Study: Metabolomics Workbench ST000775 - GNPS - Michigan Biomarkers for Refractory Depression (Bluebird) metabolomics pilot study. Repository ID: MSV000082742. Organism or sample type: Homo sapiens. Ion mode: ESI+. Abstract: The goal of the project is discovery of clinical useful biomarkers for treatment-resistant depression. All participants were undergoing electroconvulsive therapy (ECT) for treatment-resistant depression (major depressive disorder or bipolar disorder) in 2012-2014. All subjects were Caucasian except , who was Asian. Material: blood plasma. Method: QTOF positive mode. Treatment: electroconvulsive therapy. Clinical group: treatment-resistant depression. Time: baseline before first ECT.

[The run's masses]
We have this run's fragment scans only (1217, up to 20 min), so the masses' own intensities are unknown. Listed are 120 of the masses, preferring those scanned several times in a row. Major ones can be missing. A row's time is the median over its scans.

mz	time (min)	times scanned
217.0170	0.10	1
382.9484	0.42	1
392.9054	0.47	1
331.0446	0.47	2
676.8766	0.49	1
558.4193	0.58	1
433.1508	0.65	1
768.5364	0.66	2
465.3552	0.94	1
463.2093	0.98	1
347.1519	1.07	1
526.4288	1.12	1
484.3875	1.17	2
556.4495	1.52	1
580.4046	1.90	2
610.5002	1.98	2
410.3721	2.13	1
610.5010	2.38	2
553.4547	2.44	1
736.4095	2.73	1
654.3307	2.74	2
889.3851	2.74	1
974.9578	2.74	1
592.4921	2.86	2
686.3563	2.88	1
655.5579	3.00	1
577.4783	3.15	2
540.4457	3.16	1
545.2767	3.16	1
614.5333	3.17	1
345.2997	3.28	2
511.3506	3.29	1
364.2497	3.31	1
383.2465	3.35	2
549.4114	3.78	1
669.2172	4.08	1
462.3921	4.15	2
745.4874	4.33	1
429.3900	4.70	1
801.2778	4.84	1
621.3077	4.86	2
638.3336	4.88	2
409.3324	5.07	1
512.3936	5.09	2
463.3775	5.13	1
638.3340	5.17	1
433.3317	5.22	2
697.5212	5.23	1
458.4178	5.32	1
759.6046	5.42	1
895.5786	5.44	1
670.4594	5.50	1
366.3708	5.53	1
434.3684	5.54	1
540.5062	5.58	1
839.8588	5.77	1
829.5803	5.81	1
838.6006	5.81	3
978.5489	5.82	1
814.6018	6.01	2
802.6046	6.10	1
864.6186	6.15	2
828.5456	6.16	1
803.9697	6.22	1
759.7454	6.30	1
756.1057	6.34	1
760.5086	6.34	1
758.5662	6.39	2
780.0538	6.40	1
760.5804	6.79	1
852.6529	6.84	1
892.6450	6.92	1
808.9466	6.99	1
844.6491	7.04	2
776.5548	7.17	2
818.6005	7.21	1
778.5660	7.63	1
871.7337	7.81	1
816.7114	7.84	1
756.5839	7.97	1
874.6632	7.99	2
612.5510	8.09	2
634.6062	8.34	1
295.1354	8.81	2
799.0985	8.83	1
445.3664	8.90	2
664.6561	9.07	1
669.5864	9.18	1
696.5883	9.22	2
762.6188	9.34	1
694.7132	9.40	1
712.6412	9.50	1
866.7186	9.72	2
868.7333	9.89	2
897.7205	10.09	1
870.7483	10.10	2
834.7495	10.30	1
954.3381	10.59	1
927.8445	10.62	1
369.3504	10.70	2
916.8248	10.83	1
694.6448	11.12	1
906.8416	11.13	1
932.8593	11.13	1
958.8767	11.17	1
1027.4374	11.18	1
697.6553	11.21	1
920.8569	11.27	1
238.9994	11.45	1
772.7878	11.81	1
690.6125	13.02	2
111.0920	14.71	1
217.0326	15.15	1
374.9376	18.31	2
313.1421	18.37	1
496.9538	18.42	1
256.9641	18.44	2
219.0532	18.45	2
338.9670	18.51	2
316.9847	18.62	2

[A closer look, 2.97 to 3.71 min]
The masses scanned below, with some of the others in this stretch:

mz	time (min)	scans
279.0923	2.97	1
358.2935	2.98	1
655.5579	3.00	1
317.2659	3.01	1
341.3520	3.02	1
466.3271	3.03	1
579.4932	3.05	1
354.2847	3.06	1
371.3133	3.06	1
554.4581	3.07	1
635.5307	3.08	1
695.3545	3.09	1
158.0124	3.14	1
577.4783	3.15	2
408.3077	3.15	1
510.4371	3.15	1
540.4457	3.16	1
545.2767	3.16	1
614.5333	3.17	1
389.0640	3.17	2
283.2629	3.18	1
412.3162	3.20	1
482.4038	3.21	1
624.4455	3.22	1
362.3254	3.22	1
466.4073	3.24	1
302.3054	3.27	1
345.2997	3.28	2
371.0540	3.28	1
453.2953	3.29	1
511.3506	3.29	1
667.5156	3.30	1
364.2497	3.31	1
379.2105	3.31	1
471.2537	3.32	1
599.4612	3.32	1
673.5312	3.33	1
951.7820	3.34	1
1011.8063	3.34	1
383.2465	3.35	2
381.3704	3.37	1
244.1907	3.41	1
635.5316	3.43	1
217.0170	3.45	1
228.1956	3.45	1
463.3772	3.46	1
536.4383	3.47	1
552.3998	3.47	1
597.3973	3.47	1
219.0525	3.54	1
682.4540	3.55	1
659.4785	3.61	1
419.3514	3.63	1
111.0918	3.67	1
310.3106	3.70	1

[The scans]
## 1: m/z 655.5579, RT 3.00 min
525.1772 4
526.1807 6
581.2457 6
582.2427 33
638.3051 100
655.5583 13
Best ion formula, uncertain: C38H75N2O6+. Another ion of the same compound would help confirm this. Some main peaks are unassigned, so the spectrum may be mixed.

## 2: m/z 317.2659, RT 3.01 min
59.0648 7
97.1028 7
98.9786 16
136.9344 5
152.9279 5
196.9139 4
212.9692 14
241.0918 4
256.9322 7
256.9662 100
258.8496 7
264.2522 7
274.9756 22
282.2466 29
Best ion formula, uncertain: C18H37O4+. A better scan would help confirm this. Some main peaks are unassigned, so the spectrum may be mixed.

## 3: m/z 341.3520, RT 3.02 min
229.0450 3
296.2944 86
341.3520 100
Ranked ion formulas (unconfirmed): C21H45N2O+ 0.28. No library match.

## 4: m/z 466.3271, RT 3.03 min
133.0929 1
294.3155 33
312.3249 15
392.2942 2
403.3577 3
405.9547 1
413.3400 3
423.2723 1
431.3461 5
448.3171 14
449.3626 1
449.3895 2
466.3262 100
Ranked ion formulas (unconfirmed): C25H44N3O5+ 0.11. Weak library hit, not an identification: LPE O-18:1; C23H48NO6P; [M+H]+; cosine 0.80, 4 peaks.

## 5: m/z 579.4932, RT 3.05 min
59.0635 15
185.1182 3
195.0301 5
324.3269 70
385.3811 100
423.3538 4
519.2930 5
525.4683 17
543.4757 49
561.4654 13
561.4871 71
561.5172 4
Losses from the precursor: H2O to 561.4871, 2 H2O to 543.4757, 3 H2O to 525.4683. No formula scored well. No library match.

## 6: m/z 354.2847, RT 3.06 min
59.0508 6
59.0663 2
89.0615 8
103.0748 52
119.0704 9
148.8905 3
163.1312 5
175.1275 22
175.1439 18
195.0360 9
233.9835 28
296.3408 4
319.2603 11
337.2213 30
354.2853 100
Best ion formula, uncertain: C17H40NO6+. A better scan would help confirm this.

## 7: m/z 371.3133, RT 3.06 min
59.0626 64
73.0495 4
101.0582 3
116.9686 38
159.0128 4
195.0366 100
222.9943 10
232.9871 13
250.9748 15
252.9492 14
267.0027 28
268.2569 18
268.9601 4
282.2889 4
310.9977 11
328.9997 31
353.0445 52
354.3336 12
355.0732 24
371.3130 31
Best ion formula, uncertain: C22H43O4+. The call may need more than this one scan. Some main peaks are unassigned, so the spectrum may be mixed.

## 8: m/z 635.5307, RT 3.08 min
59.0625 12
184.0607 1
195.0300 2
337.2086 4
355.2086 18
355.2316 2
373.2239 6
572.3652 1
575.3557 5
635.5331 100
Best ion formula, uncertain: C38H71N2O5+. Another ion of the same compound would help confirm this.

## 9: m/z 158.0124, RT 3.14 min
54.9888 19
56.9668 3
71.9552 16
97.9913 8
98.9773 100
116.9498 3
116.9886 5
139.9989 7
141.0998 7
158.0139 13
Likely inorganic or metal-containing ion. (p = 0.80)

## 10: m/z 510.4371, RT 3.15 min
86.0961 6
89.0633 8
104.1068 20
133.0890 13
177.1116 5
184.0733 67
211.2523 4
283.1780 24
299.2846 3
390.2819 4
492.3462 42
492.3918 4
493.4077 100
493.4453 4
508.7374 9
By mass alone: 104.1068 C5H14NO+, 86.0961 C5H12N+. No formula scored well. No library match.

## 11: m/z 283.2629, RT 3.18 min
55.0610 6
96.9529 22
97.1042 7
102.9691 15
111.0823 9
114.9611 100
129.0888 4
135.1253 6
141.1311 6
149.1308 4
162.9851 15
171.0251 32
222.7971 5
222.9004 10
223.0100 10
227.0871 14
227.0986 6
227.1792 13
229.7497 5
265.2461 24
Best ion formula, uncertain: C18H35O2+. Some main peaks are unassigned, so the spectrum may be mixed.

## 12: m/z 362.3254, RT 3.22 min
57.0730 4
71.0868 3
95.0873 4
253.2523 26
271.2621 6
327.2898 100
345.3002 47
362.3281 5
Probably MG 17:0, C20H40O4, as [M+NH4]+. (p = 0.83).
Peaks:
253.2523 = C17H33O+
271.2621 = C17H35O2+ (C3H9NO2 lost)
327.2898 = C20H39O3+ (H2O + NH3 lost)
345.3002 = C20H41O4+ (NH3 lost)
362.3281 = C20H44NO4+ (precursor)

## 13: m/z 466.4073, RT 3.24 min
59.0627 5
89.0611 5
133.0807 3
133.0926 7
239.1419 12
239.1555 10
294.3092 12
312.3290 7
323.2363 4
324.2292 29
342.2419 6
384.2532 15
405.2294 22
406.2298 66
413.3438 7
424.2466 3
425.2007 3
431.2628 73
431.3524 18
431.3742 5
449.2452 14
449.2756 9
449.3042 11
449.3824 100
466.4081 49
Tentatively CCCCCCCCCCCCCCCOCCOCCOCCOCCOCCO or a related isomer (C25H52O6, [M+NH4]+).

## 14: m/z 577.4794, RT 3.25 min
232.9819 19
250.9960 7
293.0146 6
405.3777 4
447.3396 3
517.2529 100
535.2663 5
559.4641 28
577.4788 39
Best ion formula, uncertain: C36H65O5+. A better scan would help confirm this. Some main peaks are unassigned, so the spectrum may be mixed.

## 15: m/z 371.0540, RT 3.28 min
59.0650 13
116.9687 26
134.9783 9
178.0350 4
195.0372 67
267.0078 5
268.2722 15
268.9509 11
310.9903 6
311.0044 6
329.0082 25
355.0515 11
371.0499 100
Likely metal adduct ion. (p = 0.78)

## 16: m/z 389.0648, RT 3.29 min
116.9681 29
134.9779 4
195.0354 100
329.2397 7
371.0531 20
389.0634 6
Possibly a dimer of the ion at 195.0354. Ranked ion formulas (unconfirmed): C13H18N4O6PS+ 0.12. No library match.

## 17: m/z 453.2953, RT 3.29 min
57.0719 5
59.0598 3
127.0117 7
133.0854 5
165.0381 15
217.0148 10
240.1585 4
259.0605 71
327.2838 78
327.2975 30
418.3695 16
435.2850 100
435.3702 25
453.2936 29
Best ion formula, uncertain: C22H46O7P+. A better scan would help confirm this.

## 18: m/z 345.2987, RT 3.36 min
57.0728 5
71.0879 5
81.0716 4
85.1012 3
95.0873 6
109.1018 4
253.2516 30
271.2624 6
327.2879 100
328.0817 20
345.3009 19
Elutes with scan 12, and together they fit one molecule, C20H40O4, as [M+NH4]+ there and [M+H]+ here. So this ion is probably C20H41O4+.

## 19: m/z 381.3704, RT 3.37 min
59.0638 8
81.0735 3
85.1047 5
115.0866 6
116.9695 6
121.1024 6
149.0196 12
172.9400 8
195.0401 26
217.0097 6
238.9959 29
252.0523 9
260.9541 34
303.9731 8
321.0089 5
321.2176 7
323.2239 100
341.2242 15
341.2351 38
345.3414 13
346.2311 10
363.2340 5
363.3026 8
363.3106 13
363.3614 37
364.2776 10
Losses from the precursor: H2O to 363.3614. By mass alone: 121.1024 C9H13+, 115.0866 C5H11N2O+. No formula scored well. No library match.

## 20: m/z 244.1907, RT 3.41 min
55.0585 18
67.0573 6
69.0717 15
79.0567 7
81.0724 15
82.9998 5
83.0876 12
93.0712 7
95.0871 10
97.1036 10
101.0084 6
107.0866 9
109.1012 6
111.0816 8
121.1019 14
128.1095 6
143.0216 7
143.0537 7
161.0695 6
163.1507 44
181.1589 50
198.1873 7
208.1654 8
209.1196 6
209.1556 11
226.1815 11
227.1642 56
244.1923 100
Ion formula C13H26NO3+; adduct and structure open. A better scan would help confirm this.

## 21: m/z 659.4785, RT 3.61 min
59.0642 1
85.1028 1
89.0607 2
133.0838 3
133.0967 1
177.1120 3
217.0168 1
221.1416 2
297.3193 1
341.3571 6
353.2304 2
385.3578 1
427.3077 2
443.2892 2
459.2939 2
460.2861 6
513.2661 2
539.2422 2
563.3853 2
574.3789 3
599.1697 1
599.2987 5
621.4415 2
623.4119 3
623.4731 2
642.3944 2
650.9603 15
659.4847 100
By mass alone: 133.0967 C5H13N2O2+, 89.0607 C4H9O2+. No formula scored well. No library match.

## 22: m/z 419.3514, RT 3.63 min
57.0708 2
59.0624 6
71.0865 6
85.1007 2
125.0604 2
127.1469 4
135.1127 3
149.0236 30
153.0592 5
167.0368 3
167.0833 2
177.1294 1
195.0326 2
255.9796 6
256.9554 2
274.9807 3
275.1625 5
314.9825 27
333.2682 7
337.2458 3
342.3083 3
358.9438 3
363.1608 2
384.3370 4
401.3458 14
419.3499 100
Losses from the precursor: H2O to 401.3458. By mass alone: 135.1127 C5H15N2O2+, 125.0604 C7H9O2+, 85.1007 C6H13+, 71.0865 C5H11+, 57.0708 C4H9+. No formula scored well. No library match.

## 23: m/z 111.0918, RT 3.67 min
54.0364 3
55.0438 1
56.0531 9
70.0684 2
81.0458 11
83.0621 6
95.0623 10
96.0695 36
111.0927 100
Ion formula C6H11N2+; adduct and structure open. (p = 1.00). Class: Azoles.
Peaks:
81.0458 = C4H5N2+ (C2H6 lost)
111.0927 = C6H11N2+ (precursor)

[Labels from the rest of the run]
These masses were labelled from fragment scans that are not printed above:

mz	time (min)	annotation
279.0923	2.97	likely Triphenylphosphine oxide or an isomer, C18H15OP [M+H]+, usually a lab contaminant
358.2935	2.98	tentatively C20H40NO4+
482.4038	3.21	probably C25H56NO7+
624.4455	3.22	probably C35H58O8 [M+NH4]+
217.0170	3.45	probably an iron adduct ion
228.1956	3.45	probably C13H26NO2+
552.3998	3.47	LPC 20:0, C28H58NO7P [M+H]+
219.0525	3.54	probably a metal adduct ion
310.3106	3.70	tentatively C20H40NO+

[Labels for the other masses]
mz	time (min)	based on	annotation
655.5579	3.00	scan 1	tentatively C38H75N2O6+ (the spectrum may be mixed)
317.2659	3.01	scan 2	tentatively C18H37O4+ (the spectrum may be mixed)
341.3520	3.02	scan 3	no label
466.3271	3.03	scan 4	no label
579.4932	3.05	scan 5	no label
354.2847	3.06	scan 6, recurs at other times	tentatively C17H40NO6+ (perhaps background, or a peak's tail)
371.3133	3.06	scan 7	tentatively C22H43O4+ (the spectrum may be mixed)
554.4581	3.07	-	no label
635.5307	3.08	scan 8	tentatively C38H71N2O5+
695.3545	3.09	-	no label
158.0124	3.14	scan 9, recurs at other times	probably an inorganic or metal-containing ion (perhaps background, or a peak's tail)
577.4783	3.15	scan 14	tentatively C36H65O5+ (the spectrum may be mixed)
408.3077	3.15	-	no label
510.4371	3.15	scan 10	no label
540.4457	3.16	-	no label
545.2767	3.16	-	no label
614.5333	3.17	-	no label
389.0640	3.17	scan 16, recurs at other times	no label (perhaps background, or a peak's tail)
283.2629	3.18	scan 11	tentatively C18H35O2+ (the spectrum may be mixed)
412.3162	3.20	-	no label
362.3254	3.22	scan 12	likely MG 17:0, C20H40O4 [M+NH4]+
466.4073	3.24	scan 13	tentatively CCCCCCCCCCCCCCCOCCOCCOCCOCCOCCO or an isomer, C25H52O6 [M+NH4]+, usually a lab contaminant
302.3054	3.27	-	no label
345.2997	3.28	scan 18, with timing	probably [M+H]+ of the molecule that gives 362.3254 (likely MG 17:0)
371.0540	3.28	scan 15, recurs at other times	probably a metal adduct ion (perhaps background, or a peak's tail)
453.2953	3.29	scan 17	tentatively C22H46O7P+
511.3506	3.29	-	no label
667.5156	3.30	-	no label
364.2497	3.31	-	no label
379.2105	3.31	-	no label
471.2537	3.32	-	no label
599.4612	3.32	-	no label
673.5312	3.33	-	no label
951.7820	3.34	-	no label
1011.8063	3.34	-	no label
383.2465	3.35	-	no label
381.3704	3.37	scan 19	no label
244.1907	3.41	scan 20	probably C13H26NO3+
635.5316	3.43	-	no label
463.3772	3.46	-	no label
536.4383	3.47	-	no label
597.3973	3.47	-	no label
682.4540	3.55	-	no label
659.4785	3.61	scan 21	no label
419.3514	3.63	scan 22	no label
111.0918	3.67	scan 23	C6H11N2+

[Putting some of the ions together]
- At 3.22 min, 2 masses probably come from one molecule, likely MG 17:0 (C20H40O4): 362.3254 [M+NH4]+ and 345.2997 [M+H]+.